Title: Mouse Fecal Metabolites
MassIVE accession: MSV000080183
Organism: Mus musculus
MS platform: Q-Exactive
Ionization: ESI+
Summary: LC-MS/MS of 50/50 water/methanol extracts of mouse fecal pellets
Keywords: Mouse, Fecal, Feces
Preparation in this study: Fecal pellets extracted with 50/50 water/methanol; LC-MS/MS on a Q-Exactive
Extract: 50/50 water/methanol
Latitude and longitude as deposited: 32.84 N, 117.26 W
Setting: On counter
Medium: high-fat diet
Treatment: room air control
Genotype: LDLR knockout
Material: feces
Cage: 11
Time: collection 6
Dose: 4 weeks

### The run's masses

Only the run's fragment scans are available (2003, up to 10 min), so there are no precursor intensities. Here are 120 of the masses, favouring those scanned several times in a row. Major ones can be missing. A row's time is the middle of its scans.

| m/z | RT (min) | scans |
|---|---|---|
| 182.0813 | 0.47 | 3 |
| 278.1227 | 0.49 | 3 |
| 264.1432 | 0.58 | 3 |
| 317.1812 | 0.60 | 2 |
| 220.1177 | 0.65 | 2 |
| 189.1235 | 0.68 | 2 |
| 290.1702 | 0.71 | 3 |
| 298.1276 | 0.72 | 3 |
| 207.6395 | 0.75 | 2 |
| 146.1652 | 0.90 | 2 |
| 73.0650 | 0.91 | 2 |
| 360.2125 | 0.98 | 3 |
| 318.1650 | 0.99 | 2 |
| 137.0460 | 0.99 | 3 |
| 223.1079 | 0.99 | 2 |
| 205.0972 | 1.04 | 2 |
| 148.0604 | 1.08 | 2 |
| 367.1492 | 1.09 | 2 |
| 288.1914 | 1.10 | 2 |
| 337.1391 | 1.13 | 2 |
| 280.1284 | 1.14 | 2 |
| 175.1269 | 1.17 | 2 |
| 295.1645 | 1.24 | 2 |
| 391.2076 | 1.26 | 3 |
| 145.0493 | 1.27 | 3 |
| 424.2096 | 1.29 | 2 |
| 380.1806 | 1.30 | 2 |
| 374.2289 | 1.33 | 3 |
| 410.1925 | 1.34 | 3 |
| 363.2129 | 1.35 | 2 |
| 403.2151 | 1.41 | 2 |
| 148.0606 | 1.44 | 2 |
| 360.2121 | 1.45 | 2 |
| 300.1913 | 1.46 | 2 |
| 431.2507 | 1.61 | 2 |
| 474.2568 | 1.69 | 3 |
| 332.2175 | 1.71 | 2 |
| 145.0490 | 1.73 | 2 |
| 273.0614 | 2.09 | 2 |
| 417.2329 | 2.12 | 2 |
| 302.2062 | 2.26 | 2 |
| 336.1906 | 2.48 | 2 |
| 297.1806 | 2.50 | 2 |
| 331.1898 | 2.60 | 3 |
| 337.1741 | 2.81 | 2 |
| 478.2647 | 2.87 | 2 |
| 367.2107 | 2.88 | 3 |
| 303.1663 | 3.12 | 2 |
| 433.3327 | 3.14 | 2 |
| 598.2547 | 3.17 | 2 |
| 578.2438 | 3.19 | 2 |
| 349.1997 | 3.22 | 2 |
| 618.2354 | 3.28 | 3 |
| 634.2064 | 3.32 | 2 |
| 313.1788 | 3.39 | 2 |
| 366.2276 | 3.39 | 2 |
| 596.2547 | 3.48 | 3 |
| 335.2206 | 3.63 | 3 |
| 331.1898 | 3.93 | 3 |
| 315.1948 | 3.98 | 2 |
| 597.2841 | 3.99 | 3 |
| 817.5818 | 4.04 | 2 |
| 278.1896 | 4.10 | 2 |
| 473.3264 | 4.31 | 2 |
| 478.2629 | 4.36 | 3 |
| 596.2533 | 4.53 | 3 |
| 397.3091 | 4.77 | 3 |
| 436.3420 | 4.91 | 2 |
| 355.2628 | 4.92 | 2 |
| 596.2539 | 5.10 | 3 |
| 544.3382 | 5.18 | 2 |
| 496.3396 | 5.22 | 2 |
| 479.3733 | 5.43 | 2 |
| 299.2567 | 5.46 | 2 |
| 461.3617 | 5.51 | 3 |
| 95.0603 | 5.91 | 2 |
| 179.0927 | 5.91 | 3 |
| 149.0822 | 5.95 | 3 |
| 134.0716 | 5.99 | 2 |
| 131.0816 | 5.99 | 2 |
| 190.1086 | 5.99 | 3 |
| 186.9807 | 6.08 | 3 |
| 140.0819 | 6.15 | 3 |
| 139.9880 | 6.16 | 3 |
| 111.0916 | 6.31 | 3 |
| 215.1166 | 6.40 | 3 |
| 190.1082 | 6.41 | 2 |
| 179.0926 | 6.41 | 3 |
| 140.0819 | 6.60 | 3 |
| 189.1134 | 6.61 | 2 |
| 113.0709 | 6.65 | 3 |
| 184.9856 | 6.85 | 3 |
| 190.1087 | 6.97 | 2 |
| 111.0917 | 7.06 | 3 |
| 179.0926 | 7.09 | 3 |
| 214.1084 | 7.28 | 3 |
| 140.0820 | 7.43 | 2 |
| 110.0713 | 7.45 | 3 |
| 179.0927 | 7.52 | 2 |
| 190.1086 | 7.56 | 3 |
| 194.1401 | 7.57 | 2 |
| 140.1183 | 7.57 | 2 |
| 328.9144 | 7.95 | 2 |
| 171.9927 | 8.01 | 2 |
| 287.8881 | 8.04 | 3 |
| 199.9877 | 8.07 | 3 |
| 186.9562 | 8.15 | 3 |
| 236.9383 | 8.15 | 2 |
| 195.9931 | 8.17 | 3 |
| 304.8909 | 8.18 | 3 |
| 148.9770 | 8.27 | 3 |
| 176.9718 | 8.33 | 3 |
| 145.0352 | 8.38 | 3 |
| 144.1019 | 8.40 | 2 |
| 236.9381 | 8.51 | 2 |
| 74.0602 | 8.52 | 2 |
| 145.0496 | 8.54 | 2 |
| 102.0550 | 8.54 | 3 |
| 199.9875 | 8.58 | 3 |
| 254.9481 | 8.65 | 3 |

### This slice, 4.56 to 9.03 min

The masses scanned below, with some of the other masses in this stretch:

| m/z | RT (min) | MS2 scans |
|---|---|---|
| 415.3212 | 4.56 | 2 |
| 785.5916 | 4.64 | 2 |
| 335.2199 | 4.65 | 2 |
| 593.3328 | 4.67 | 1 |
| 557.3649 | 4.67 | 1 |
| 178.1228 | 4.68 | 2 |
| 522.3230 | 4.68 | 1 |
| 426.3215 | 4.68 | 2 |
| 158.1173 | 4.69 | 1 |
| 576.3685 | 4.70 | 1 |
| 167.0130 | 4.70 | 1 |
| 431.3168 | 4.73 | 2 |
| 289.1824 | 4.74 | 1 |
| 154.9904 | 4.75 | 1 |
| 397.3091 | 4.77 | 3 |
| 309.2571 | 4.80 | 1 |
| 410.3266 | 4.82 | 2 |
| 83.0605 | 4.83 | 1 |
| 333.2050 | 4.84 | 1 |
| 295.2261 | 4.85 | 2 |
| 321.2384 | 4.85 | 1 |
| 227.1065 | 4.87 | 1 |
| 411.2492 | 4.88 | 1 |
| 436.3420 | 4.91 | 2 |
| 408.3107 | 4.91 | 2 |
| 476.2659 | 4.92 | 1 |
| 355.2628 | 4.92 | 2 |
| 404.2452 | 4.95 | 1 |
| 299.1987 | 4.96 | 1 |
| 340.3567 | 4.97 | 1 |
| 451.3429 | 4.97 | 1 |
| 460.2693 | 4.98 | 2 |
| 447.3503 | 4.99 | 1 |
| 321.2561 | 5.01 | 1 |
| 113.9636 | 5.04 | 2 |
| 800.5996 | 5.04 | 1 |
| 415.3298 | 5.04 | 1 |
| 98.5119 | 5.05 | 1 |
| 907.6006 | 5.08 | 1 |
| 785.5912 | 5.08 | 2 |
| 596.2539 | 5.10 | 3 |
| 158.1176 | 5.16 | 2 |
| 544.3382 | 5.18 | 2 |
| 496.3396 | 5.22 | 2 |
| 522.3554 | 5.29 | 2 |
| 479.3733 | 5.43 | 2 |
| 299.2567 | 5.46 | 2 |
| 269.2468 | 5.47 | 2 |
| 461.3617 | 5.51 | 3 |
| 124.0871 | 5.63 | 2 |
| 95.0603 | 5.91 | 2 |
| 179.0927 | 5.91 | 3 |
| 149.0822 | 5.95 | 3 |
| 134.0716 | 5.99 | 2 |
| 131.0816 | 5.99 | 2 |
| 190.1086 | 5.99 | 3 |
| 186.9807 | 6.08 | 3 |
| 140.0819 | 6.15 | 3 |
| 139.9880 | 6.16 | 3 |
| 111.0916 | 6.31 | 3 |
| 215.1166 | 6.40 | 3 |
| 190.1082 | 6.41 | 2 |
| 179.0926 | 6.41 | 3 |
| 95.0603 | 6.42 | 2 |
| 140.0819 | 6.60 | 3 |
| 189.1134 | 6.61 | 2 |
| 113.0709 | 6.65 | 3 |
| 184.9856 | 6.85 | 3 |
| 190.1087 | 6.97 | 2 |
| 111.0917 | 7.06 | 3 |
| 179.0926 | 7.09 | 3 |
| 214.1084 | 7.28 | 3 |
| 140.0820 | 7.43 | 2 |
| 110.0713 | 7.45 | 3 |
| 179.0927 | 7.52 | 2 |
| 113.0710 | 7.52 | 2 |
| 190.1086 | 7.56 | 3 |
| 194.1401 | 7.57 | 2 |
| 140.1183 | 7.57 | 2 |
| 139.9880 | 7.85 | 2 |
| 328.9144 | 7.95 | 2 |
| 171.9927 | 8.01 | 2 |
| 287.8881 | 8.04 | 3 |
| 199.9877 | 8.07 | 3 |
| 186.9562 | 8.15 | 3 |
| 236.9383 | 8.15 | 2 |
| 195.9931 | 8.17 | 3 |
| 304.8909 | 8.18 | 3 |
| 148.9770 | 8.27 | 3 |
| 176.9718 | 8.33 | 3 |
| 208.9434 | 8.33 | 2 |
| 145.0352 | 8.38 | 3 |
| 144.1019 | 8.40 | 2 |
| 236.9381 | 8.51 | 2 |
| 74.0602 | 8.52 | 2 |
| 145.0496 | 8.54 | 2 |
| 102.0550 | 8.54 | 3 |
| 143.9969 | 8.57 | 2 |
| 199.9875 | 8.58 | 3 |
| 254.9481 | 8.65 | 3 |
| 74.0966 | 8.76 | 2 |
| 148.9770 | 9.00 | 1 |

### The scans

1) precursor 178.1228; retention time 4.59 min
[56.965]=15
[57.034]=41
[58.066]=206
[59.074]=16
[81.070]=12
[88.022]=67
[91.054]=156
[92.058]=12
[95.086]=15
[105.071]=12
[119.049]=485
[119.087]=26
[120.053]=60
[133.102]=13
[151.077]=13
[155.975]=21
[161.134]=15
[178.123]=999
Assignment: The ion is C11H16NO+.
Candidates for C11H16NO [M]+, with the chance of each: 28% (3-formylphenyl)methyl-trimethylazanium, C[N+](C)(C)Cc1cccc(C=O)c1 | 27% (2-formylphenyl)methyl-trimethylazanium, C[N+](C)(C)Cc1ccccc1C=O | 16% trimethyl(phenacyl)azanium, C[N+](C)(C)CC(=O)c1ccccc1 | 4% (4-formylphenyl)methyl-trimethylazanium, C[N+](C)(C)Cc1ccc(C=O)cc1 | 25% something else
Peaks: m/z 57.034 C3H5O+ | m/z 58.066 C3H8N+ | m/z 91.054 C7H7+ (loss of C4H9NO) | m/z 119.049 C8H7O+ (loss of C3H9N) | m/z 119.087 C9H11+ (loss of C2H5NO) | m/z 178.123 precursor

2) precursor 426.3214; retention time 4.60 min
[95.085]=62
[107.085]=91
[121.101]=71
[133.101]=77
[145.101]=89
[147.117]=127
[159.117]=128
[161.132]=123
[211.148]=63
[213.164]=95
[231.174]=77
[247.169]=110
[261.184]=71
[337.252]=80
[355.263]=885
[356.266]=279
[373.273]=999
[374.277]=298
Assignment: [M+NH4]+ of cholic acid (C24H40O5); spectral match. CC(CCC(=O)O)C1CCC2C3C(O)CC4CC(O)CCC4(C)C3CC(O)C12C.
Peaks: m/z 95.085 C7H11+ | m/z 107.085 C8H11+ | m/z 121.101 C9H13+ | m/z 133.101 C10H13+ | m/z 145.101 C11H13+ | m/z 147.117 C11H15+ | m/z 159.117 C12H15+ | m/z 161.132 C12H17+ | m/z 213.164 C16H21+ | m/z 337.252 C24H33O+ | m/z 355.263 C24H35O2+ | m/z 373.273 C24H37O3+ (loss of 2 H2O + NH3)

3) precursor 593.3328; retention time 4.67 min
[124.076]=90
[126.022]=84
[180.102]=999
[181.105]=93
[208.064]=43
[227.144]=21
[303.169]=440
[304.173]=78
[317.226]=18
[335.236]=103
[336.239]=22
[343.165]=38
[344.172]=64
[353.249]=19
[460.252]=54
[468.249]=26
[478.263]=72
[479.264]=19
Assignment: Tentatively Urobilinogen, CCC1=C(C)C(Cc2[nH]c(Cc3[nH]c(CC4NC(=O)C(C)=C4CC)c(C)c3CCC(=O)O)c(CCC(=O)O)c2C)NC1=O (C33H44N4O6, [M+H]+).
Candidates for C33H44N4O6 [M+H]+, with the chance of each: 61% Urobilinogen, CCC1=C(C)C(Cc2[nH]c(Cc3[nH]c(CC4NC(=O)C(C)=C4CC)c(C)c3CCC(=O)O)c(CCC(=O)O)c2C)NC1=O | 9% CCC1=C(C)C(Cc2[nH]c(Cc3[nH]c(CC4NC(=O)C(CC)=C4C)c(C)c3CCC(=O)O)c(CCC(=O)O)c2C)NC1=O | 30% something else
Peaks: m/z 124.076 C7H10NO+ | m/z 180.102 C10H14NO2+ | m/z 303.169 C17H23N2O3+ | m/z 335.236 C24H31O+

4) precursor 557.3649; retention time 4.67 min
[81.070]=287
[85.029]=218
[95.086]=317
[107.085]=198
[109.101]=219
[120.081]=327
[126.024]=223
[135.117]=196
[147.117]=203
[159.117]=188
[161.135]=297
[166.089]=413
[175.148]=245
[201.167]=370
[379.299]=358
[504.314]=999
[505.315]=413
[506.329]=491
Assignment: Ion C29H53N2O6S+, likely [M+NH4]+ of C29H49NO6S; structure open.
Peaks: m/z 81.070 C6H9+ | m/z 85.029 C4H5O2+ | m/z 95.086 C7H11+ | m/z 107.085 C8H11+ | m/z 109.101 C8H13+ | m/z 120.081 C8H10N+ | m/z 126.024 C5H6N2S+• | m/z 135.117 C10H15+ | m/z 147.117 C11H15+ | m/z 159.117 C12H15+ | m/z 161.135 C9H21S+ | m/z 166.089 C6H16NO2S+ | m/z 175.148 C13H19+ | m/z 201.167 C12H25S+ | m/z 504.314 C29H46NO4S+ (loss of 2 H2O + NH3)

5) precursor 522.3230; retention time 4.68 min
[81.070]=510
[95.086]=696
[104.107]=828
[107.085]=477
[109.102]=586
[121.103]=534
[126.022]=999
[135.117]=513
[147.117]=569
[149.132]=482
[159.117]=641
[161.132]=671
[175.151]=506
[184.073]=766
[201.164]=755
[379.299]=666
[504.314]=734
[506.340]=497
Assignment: Candidate ion formulas, none certain: C29H48NO5S+ 0.74. Under C29H48NO5S+: peaks explained: 504.314 C29H46NO4S+, 379.299 C27H39O+, 201.164 C15H21+, 175.151 C10H23S+, 161.132 C12H17+, 159.117 C12H15+, 149.132 C11H17+, 147.117 C11H15+, 135.117 C10H15+, 126.022 C2H8NO3S+, 107.085 C8H11+, 104.107 C5H14NO+, 95.086 C7H11+, 81.070 C6H9+. Precursor loses H2O to 504.314.

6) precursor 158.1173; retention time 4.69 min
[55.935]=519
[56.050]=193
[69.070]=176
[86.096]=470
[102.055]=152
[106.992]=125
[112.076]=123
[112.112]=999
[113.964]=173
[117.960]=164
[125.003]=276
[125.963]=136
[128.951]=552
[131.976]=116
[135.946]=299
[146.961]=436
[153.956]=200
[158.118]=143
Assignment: Ion C8H16NO2+, likely [M+H]+ of C8H15NO2; structure open. Much of the strong signal is not assigned to this ion.

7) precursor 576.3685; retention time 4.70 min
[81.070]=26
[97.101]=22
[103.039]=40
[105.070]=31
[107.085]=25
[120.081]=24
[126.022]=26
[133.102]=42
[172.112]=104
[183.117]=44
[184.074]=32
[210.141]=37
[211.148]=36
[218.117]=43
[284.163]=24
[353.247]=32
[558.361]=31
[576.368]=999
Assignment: Candidate ion formulas, none certain: C36H50NO5+ 0.81. Under C36H50NO5+: assigned product ions: 558.361 C36H48NO4+, 353.247 C24H33O2+, 284.163 C18H22NO2+, 218.117 C13H16NO2+, 211.148 C16H19+, 183.117 C14H15+, 172.112 C12H14N+, 133.102 C10H13+, 120.081 C8H10N+, 107.085 C8H11+, 105.070 C8H9+, 103.039 C4H7O3+, 97.101 C7H13+, 81.070 C6H9+. Precursor loses H2O to 558.361.

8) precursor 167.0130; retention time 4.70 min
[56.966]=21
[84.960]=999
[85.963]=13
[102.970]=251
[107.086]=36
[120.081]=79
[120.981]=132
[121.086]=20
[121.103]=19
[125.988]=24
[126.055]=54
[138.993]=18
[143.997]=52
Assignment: Reads as inorganic or metal-containing ion.

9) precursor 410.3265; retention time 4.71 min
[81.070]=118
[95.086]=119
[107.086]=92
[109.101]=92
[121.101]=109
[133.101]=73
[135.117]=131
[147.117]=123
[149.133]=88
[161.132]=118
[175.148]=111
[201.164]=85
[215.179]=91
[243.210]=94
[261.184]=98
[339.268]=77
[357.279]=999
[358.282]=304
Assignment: [M+NH4]+ of C24H40O4; probably Deoxycholic acid, CC(CCC(=O)O)C1CCC2C3CCC4CC(O)CCC4(C)C3CC(O)C12C or a near isomer.
Candidates for C24H40O4 [M+NH4]+, with the chance of each: 41% Deoxycholic acid, CC(CCC(=O)O)C1CCC2C3CCC4CC(O)CCC4(C)C3CC(O)C12C | 8% Hyodeoxycholic acid, CC(CCC(=O)O)C1CCC2C3CC(O)C4CC(O)CCC4(C)C3CCC12C | 8% ChenoDeoxyCholic acid, CC(CCC(=O)O)C1CCC2C3C(O)CC4CC(O)CCC4(C)C3CCC12C | 4% CC(CCC(=O)O)C1CCC2C3CCC4CC(O)CCC4(C)C3C(O)CC12C | 4% 11beta,12beta-Dihydroxy-5beta-cholan-24-oic Acid, CC(CCC(=O)O)C1CCC2C3CCC4CCCCC4(C)C3C(O)C(O)C12C | 35% something else
Peaks: m/z 81.070 C6H9+ | m/z 95.086 C7H11+ | m/z 107.086 C8H11+ | m/z 109.101 C8H13+ | m/z 121.101 C9H13+ | m/z 133.101 C10H13+ | m/z 135.117 C10H15+ | m/z 147.117 C11H15+ | m/z 149.133 C11H17+ | m/z 161.132 C12H17+ | m/z 175.148 C13H19+ | m/z 201.164 C15H21+ | m/z 215.179 C16H23+ | m/z 339.268 C24H35O+ | m/z 357.279 C24H37O2+ (loss of 2 H2O + NH3)

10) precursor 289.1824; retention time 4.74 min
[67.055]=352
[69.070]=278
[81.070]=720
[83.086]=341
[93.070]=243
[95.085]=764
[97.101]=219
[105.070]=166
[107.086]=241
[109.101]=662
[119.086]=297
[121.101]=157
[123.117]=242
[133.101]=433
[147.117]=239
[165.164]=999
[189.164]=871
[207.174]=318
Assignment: Candidate ion formulas, none certain: C15H29O3S+ 0.55. Under C15H29O3S+: fragments: 207.174 C14H23O+, 189.164 C14H21+, 165.164 C12H21+, 147.117 C11H15+, 133.101 C10H13+, 123.117 C9H15+, 121.101 C9H13+, 119.086 C9H11+, 109.101 C8H13+, 107.086 C8H11+, 105.070 C8H9+, 97.101 C7H13+, 95.085 C7H11+, 93.070 C7H9+, 83.086 C6H11+, 81.070 C6H9+, 69.070 C5H9+, 67.055 C5H7+.

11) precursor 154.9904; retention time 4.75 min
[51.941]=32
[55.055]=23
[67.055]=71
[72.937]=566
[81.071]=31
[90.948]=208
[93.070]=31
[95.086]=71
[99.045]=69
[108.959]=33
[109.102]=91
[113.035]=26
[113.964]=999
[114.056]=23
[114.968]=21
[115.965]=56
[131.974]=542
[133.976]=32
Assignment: Reads as inorganic or metal-containing ion.

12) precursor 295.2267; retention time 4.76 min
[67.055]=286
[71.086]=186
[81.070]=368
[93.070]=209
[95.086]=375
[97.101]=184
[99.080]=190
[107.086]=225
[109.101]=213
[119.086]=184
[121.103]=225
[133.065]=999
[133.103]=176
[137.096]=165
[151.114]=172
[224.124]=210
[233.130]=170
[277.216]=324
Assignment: Ion C18H31O3+, likely [M+H]+ of C18H30O3; structure open.
Peaks: m/z 67.055 C5H7+ | m/z 71.086 C5H11+ | m/z 81.070 C6H9+ | m/z 93.070 C7H9+ | m/z 95.086 C7H11+ | m/z 97.101 C7H13+ | m/z 99.080 C6H11O+ | m/z 107.086 C8H11+ | m/z 109.101 C8H13+ | m/z 119.086 C9H11+ | m/z 133.065 C9H9O+ | m/z 137.096 C9H13O+ | m/z 277.216 C18H29O2+ (loss of H2O)

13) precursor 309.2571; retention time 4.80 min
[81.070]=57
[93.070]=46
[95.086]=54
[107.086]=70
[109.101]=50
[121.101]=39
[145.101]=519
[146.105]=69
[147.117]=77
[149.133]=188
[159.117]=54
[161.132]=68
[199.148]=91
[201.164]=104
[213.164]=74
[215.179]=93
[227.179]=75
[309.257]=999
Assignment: Tentative composition C23H33+.
Peaks: m/z 81.070 C6H9+ | m/z 93.070 C7H9+ | m/z 95.086 C7H11+ | m/z 107.086 C8H11+ | m/z 109.101 C8H13+ | m/z 121.101 C9H13+ | m/z 145.101 C11H13+ | m/z 147.117 C11H15+ | m/z 149.133 C11H17+ | m/z 159.117 C12H15+ | m/z 161.132 C12H17+ | m/z 199.148 C15H19+ | m/z 201.164 C15H21+ | m/z 213.164 C16H21+ (loss of C7H12) | m/z 215.179 C16H23+ (loss of C7H10) | m/z 227.179 C17H23+ (loss of C6H10) | m/z 309.257 precursor

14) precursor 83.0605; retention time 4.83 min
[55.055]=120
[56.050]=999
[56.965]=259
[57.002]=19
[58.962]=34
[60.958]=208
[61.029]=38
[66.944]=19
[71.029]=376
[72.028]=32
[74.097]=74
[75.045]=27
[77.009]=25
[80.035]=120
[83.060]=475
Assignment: Tentatively Fomepizole, Cc1cn[nH]c1 (C4H6N2, [M+H]+).

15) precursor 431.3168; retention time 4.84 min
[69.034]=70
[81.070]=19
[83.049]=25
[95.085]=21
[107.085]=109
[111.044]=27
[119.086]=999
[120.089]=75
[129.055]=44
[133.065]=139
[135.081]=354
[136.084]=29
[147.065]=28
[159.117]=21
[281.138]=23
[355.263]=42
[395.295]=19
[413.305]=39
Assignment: Ion C27H43O4+, likely [M+H]+ of C27H42O4; structure open.
Peaks: m/z 69.034 C4H5O+ | m/z 107.085 C8H11+ | m/z 119.086 C9H11+ | m/z 129.055 C6H9O3+ | m/z 133.065 C9H9O+ | m/z 135.081 C9H11O+ | m/z 355.263 C24H35O2+ (loss of C3H8O2)

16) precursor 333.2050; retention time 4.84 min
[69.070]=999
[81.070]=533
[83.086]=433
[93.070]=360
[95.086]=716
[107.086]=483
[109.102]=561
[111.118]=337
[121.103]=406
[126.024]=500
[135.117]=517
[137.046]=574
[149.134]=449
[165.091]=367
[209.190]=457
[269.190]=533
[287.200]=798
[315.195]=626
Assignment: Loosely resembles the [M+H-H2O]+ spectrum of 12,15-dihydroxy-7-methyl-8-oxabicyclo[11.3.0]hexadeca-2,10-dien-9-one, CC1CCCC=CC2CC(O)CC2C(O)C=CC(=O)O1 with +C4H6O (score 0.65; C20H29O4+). Precursor loses H2O to 315.195, CH2O2 to 287.200, CH2O2 + H2O to 269.190. Fragments with one fitting formula: 135.117 C10H15+, 107.086 C8H11+, 95.086 C7H11+, 93.070 C7H9+, 83.086 C6H11+, 81.070 C6H9+, 69.070 C5H9+.

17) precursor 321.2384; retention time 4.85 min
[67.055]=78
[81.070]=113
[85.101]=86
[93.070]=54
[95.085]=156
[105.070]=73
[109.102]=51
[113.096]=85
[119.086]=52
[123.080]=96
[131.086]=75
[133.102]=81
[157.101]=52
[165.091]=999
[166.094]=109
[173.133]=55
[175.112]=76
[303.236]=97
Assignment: Tentative composition C18H34NaO3+. This ion alone may not settle the call.

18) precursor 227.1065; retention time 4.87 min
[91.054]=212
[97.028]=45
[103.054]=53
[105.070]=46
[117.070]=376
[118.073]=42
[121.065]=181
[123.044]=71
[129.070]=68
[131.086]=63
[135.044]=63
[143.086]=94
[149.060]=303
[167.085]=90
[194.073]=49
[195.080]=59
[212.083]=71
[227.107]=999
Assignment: Tentatively Pinosylvin methyl ether, COc1cc(O)cc(C=Cc2ccccc2)c1 (C15H14O2, [M+H]+). Likely class: Stilbenes.
Candidates for C15H14O2 [M+H]+, with the chance of each: 65% Pinosylvin methyl ether, COc1cc(O)cc(C=Cc2ccccc2)c1 | 4% C=C1C(OC)=CC(=O)C1C=Cc1ccccc1 | 3% 5-methoxy-2-[(E)-2-phenylethenyl]phenol, COc1ccc(C=Cc2ccccc2)c(O)c1 | 28% something else
Peaks: m/z 91.054 C7H7+ | m/z 97.028 C5H5O2+ | m/z 103.054 C8H7+ | m/z 105.070 C8H9+ | m/z 117.070 C9H9+ | m/z 121.065 C8H9O+ | m/z 123.044 C7H7O2+ | m/z 129.070 C10H9+ (loss of C5H6O2) | m/z 131.086 C10H11+ (loss of C5H4O2) | m/z 135.044 C8H7O2+ (loss of C7H8) | m/z 143.086 C11H11+ (loss of C4H4O2) | m/z 149.060 C9H9O2+ (loss of C6H6) | m/z 167.085 C13H11+ (loss of C2H4O2) | m/z 194.073 C14H10O+• | m/z 195.080 C14H11O+ (loss of CH4O) | m/z 212.083 C14H12O2+• | m/z 227.107 precursor

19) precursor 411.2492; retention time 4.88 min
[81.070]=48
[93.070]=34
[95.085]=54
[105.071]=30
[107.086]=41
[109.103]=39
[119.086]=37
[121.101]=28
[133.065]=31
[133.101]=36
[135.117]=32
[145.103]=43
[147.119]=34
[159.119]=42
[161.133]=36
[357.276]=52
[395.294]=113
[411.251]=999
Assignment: Ion C24H36NaO4+, likely [M+Na]+ of C24H36O4; structure open.

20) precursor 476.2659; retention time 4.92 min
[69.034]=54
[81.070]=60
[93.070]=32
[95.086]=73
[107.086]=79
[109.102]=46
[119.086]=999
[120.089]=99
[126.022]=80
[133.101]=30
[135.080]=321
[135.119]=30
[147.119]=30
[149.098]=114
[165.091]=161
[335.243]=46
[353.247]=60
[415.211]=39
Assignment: Fragments with one fitting formula: 119.086 C9H11+, 107.086 C8H11+, 95.086 C7H11+, 81.070 C6H9+.

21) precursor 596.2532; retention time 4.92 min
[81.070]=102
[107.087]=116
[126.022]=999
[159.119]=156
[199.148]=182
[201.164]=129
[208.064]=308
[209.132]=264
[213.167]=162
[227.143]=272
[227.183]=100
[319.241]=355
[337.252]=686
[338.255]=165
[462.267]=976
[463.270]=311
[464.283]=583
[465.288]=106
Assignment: [M+H]+ of C26H45NO10S2; a weak lead is 3-Sulfocholyltaurine, CC(CCC(=O)NCCS(=O)(=O)O)C1CCC2C3C(O)CC4CC(OS(=O)(=O)O)CCC4(C)C3CC(O)C12C or something close to it.
Candidates for C26H45NO10S2 [M+H]+, with the chance of each: 18% 3-Sulfocholyltaurine, CC(CCC(=O)NCCS(=O)(=O)O)C1CCC2C3C(O)CC4CC(OS(=O)(=O)O)CCC4(C)C3CC(O)C12C | 9% CC(CCC(=O)NCCS(=O)(=O)O)C1CCC2C3C(OS(=O)(=O)O)CC4CC(O)CCC4(C)C3CC(O)C12C | 5% CC(CCC(=O)NCCS(=O)(=O)O)C1CCC2C3C(OS(=O)(=O)O)C(O)C4CC(O)CCC4(C)C3CCC12C | 68% something else
Peaks: m/z 81.070 C6H9+ | m/z 126.022 C2H8NO3S+ | m/z 159.119 C9H19S+ | m/z 199.148 C15H19+ | m/z 201.164 C15H21+ | m/z 208.064 C7H14NO4S+ | m/z 209.132 C16H17+ | m/z 213.167 C13H25S+ | m/z 227.143 C16H19O+ | m/z 227.183 C14H27S+ | m/z 319.241 C24H31+ | m/z 337.252 C24H33O+ | m/z 464.283 C22H42NO9+

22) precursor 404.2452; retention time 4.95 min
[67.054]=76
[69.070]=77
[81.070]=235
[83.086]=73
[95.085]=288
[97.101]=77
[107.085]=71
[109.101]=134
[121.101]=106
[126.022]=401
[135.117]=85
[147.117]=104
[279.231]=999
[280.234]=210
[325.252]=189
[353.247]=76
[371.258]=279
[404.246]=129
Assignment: Tentative composition C20H38NO5S+.
Peaks: m/z 67.054 C5H7+ | m/z 69.070 C5H9+ | m/z 81.070 C6H9+ | m/z 83.086 C6H11+ | m/z 95.085 C7H11+ | m/z 97.101 C7H13+ | m/z 107.085 C8H11+ | m/z 109.101 C8H13+ | m/z 121.101 C9H13+ | m/z 126.022 C2H8NO3S+ | m/z 135.117 C10H15+ | m/z 147.117 C11H15+ | m/z 279.231 C18H31O2+ | m/z 404.246 precursor

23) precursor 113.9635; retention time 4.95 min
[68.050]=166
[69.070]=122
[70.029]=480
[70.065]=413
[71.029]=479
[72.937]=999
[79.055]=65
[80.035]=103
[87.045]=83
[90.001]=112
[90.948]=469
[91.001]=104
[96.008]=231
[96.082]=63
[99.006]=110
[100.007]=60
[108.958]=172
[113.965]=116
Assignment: Probably not a sample metabolite as such: iron adduct ion, FeC2H4NO+. This scan alone may not settle the call.

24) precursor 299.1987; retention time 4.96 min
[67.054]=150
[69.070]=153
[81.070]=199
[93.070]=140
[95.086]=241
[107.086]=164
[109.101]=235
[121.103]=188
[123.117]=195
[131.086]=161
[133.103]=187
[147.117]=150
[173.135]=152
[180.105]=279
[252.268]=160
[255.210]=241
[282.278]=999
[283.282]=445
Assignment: Tentative composition C20H27O2+. Much of the strong signal is not assigned to this ion.

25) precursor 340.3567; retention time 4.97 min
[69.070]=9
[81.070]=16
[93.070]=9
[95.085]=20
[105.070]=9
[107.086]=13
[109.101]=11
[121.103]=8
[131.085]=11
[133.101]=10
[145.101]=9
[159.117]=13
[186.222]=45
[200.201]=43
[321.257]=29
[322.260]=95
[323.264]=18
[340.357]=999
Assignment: The ion is C22H46NO+.

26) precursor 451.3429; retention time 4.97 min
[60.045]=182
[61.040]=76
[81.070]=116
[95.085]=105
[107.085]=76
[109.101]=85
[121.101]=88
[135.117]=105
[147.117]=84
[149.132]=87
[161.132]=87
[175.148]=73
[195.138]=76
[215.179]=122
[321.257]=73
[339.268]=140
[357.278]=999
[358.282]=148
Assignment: [M+H]+ of C27H46O5; a weak lead is CC(CCC(=O)OCCCO)C1CCC2C3C(O)CC4CC(O)CCC4(C)C3CCC12C or something close to it.
Peaks: m/z 81.070 C6H9+ | m/z 95.085 C7H11+ | m/z 107.085 C8H11+ | m/z 109.101 C8H13+ | m/z 121.101 C9H13+ | m/z 135.117 C10H15+ | m/z 147.117 C11H15+ | m/z 149.132 C11H17+ | m/z 161.132 C12H17+ | m/z 175.148 C13H19+ | m/z 195.138 C12H19O2+ | m/z 215.179 C16H23+ | m/z 321.257 C24H33+ | m/z 339.268 C24H35O+ | m/z 357.278 C24H37O2+

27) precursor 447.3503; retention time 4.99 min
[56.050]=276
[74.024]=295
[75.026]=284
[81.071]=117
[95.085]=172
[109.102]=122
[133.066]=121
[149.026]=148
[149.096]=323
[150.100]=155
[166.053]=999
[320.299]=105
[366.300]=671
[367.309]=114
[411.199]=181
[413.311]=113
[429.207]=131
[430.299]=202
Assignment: Fragments with one fitting formula: 95.085 C7H11+, 81.071 C6H9+, 74.024 C2H4NO2+, 56.050 C3H6N+.

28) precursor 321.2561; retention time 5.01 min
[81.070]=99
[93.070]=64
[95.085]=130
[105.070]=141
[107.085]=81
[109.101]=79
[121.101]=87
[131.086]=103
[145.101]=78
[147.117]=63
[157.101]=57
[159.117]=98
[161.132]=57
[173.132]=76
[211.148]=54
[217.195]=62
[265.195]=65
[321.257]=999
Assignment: Tentative composition C24H33+. This spectrum alone may not be enough to confirm it.
Candidates for C24H36O2 [M+H-2H2O]+, with the chance of each: 20% CC12CCC(O)CC1=CC(O)C1C2CCC2(C)C(C3=CCCC3)CCC12 | 4% CC#CC(C)(O)C1CCC2C3CC=C4CC(O)CCC4(C)C3CCC21C | 4% CC12CCC(C3=CCCC3)CC1=CC(O)C1C2CCC2(C)C(O)CCC12 | 72% something else
Peaks: m/z 81.070 C6H9+ | m/z 93.070 C7H9+ | m/z 95.085 C7H11+ | m/z 105.070 C8H9+ | m/z 107.085 C8H11+ | m/z 109.101 C8H13+ | m/z 121.101 C9H13+ | m/z 131.086 C10H11+ | m/z 145.101 C11H13+ | m/z 147.117 C11H15+ | m/z 157.101 C12H13+ | m/z 159.117 C12H15+ | m/z 161.132 C12H17+ | m/z 173.132 C13H17+ | m/z 211.148 C16H19+ | m/z 217.195 C16H25+ | m/z 265.195 C20H25+ (loss of C4H8) | m/z 321.257 precursor

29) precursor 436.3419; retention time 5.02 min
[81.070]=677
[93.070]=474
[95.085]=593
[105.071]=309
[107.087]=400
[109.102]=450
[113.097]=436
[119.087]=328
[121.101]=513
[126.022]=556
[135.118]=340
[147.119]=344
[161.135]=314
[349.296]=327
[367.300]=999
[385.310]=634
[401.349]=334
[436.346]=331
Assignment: Tentative composition C26H46NO4+.

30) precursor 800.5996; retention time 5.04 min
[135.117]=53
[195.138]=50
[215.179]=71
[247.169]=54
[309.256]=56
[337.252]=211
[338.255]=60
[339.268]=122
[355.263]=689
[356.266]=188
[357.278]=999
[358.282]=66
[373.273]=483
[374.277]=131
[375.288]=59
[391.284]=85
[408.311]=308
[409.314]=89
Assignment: Tentative composition C48H82NO8+. This ion alone may not settle the call.
Peaks: m/z 135.117 C10H15+ | m/z 195.138 C12H19O2+ | m/z 215.179 C16H23+ | m/z 247.169 C16H23O2+ | m/z 309.256 C23H33+ | m/z 337.252 C24H33O+ | m/z 339.268 C24H35O+ | m/z 355.263 C24H35O2+ | m/z 357.278 C24H37O2+ | m/z 373.273 C24H37O3+ | m/z 375.288 C24H39O3+ | m/z 391.284 C24H39O4+ | m/z 408.311 C24H42NO4+

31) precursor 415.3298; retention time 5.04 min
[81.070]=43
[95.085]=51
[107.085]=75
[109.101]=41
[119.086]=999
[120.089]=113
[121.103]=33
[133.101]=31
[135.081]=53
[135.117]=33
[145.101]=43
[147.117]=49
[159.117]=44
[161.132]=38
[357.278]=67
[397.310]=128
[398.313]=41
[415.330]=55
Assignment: Candidate ion formulas, none certain: C26H43N2O2+ 0.20. Fragments with one fitting formula: 119.086 C9H11+, 107.085 C8H11+, 95.085 C7H11+.

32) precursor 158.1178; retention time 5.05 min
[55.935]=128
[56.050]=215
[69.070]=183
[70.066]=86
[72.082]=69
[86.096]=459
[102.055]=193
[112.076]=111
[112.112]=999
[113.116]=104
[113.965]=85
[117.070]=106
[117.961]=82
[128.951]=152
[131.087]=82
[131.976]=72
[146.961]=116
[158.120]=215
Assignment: Ion C8H16NO2+, likely [M+H]+ of C8H15NO2; structure open.
Candidates for C8H15NO2 [M+H]+, with the chance of each: 9% 2-methyl-4-(2-methylpropyl)-1,3-oxazolidin-5-one, CC(C)CC1NC(C)OC1=O | 5% 2-(ethenylamino)-4-methylpentanoic acid, C=CNC(CC(C)C)C(=O)O | 86% something else
Peaks: m/z 56.050 C3H6N+ | m/z 69.070 C5H9+ (loss of C3H7NO2) | m/z 70.066 C4H8N+ (loss of C4H8O2) | m/z 72.082 C4H10N+ (loss of C4H6O2) | m/z 86.096 C5H12N+ (loss of C3H4O2) | m/z 102.055 C4H8NO2+ (loss of C4H8) | m/z 112.076 C6H10NO+ (loss of C2H6O) | m/z 112.112 C7H14N+ (loss of CH2O2)

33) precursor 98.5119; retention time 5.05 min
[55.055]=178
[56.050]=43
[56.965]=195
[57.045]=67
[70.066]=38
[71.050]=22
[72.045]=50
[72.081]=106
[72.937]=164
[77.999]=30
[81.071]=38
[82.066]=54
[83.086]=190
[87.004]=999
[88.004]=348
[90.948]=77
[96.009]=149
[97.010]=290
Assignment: No annotation.

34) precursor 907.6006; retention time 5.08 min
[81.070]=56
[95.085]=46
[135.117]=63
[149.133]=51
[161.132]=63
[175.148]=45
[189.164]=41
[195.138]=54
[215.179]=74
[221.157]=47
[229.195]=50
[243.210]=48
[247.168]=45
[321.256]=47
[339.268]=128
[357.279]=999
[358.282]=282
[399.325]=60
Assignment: Fragments with one fitting formula: 161.132 C12H17+, 149.133 C11H17+, 135.117 C10H15+, 81.070 C6H9+.

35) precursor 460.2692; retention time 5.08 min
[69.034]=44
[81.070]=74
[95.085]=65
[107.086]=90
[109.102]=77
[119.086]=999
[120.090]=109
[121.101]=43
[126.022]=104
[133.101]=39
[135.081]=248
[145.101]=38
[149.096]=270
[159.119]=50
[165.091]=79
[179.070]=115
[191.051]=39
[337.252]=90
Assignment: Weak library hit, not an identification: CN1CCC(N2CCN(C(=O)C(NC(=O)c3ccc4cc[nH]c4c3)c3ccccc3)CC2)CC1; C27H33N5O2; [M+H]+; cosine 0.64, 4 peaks. Fragments with one fitting formula: 119.086 C9H11+, 107.086 C8H11+, 95.085 C7H11+, 81.070 C6H9+.

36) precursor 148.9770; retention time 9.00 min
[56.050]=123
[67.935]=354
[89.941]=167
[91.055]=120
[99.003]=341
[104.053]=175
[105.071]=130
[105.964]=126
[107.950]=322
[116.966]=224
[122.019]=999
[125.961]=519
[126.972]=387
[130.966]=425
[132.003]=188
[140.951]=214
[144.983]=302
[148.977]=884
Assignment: Reads as inorganic or metal-containing ion. This scan alone may not settle the call.

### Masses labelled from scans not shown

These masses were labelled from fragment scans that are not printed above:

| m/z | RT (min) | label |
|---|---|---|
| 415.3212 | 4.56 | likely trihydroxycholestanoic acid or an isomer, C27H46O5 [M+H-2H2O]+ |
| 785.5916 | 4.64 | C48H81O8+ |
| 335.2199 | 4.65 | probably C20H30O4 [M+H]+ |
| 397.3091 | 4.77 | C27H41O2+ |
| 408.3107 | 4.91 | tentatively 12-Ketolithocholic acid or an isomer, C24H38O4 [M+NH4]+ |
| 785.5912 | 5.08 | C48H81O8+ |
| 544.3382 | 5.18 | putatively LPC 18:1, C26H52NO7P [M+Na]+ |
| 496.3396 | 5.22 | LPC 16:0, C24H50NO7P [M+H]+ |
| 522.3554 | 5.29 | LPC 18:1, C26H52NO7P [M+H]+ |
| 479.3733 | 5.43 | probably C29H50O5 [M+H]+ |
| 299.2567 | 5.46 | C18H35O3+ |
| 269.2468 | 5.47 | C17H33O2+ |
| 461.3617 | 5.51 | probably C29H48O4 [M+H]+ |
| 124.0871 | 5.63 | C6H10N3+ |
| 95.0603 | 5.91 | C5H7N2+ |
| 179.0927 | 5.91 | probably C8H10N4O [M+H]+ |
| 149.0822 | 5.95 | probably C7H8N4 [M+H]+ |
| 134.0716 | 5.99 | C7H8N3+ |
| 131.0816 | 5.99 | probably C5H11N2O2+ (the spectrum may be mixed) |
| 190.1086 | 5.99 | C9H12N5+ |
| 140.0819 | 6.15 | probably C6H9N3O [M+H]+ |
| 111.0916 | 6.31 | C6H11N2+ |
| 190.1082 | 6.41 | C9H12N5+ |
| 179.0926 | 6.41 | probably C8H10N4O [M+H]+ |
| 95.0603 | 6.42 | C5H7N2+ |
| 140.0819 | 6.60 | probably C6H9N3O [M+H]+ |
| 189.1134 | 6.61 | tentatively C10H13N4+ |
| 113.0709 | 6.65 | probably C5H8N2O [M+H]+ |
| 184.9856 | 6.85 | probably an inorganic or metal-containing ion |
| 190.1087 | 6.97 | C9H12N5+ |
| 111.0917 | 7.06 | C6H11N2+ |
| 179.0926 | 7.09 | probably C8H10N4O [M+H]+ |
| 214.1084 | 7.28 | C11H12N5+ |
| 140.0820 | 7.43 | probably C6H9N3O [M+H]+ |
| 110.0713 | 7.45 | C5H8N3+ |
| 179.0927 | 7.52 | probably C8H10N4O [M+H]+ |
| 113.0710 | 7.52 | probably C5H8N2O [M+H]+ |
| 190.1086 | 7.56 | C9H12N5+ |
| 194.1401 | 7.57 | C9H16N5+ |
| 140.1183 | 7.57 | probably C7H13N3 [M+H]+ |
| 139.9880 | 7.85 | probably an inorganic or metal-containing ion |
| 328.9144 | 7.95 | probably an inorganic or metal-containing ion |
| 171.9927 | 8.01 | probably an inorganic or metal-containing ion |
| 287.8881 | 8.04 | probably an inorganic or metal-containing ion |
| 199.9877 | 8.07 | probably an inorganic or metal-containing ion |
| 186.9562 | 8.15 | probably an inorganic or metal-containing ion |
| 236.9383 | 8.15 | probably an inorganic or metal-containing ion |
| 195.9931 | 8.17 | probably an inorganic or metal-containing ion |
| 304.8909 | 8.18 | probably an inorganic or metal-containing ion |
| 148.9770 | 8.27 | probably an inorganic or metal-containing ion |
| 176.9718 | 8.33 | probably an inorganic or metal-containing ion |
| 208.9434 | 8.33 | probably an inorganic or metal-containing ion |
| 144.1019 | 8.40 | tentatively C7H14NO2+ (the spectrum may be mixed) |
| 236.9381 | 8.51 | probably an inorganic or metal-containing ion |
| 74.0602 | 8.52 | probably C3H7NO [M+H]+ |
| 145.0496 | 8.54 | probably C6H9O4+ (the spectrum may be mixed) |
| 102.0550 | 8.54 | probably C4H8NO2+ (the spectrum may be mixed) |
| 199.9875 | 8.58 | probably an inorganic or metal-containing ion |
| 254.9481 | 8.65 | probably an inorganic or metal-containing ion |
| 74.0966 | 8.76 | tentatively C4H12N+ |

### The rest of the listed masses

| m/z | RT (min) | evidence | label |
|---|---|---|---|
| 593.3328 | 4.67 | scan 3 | tentatively Urobilinogen, C33H44N4O6 [M+H]+ |
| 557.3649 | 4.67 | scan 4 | probably C29H49NO6S [M+NH4]+ |
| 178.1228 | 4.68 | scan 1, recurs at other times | C11H16NO+ (perhaps background, or a peak's tail) |
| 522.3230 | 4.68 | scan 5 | unassigned |
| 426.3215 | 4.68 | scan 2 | putatively cholic acid, C24H40O5 [M+NH4]+ |
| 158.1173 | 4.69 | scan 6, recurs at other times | probably C8H15NO2 [M+H]+ (the spectrum may be mixed) (perhaps background, or a peak's tail) |
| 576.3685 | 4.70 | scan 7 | unassigned |
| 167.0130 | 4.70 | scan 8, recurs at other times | probably an inorganic or metal-containing ion (perhaps background, or a peak's tail) |
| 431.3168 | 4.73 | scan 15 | probably C27H42O4 [M+H]+ |
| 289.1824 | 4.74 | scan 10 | unassigned |
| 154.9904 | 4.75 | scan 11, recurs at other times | probably an inorganic or metal-containing ion (perhaps background, or a peak's tail) |
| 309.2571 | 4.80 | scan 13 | tentatively C23H33+ |
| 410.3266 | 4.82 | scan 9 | likely Deoxycholic acid or an isomer, C24H40O4 [M+NH4]+ |
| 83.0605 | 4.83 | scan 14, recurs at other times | tentatively Fomepizole, C4H6N2 [M+H]+ (perhaps background, or a peak's tail) |
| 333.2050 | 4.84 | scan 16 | unassigned |
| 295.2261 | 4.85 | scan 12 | probably C18H30O3 [M+H]+ |
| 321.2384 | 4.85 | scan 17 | tentatively C18H34NaO3+ |
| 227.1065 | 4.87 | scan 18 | tentatively Pinosylvin methyl ether, C15H14O2 [M+H]+ |
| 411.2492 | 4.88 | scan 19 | probably C24H36O4 [M+Na]+ |
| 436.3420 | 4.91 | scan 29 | tentatively C26H46NO4+ |
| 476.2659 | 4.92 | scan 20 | unassigned |
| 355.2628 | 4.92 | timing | probably [M+H-2H2O]+ of the molecule that gives 408.3107 (tentatively 12-Ketolithocholic acid or an isomer) |
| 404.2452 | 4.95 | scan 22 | tentatively C20H38NO5S+ |
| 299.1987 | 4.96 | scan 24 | tentatively C20H27O2+ (the spectrum may be mixed) |
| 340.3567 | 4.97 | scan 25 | probably C22H46NO+ |
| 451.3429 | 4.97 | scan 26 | tentatively CC(CCC(=O)OCCCO)C1CCC2C3C(O)CC4CC(O)CCC4(C)C3CCC12C or an isomer, C27H46O5 [M+H]+ |
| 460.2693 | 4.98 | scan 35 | unassigned |
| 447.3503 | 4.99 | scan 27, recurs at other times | unassigned (perhaps background, or a peak's tail) |
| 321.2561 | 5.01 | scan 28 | tentatively C24H33+ |
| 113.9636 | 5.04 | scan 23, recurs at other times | probably an iron adduct ion (perhaps background, or a peak's tail) |
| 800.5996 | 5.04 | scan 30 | tentatively C48H82NO8+ |
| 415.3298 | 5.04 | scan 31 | unassigned |
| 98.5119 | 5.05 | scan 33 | unassigned |
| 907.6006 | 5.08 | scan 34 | unassigned |
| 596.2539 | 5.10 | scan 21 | tentatively 3-Sulfocholyltaurine or an isomer, C26H45NO10S2 [M+H]+ |
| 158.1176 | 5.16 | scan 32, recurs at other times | probably C8H15NO2 [M+H]+ (perhaps background, or a peak's tail) |
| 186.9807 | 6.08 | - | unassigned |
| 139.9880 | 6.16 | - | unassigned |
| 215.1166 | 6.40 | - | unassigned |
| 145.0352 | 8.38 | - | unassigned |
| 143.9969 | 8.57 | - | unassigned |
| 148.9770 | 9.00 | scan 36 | probably an inorganic or metal-containing ion |

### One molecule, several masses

- At 4.91 min, 2 masses probably come from one molecule, tentatively 12-Ketolithocholic acid or an isomer (C24H38O4): 408.3107 [M+NH4]+ and 355.2628 [M+H-2H2O]+.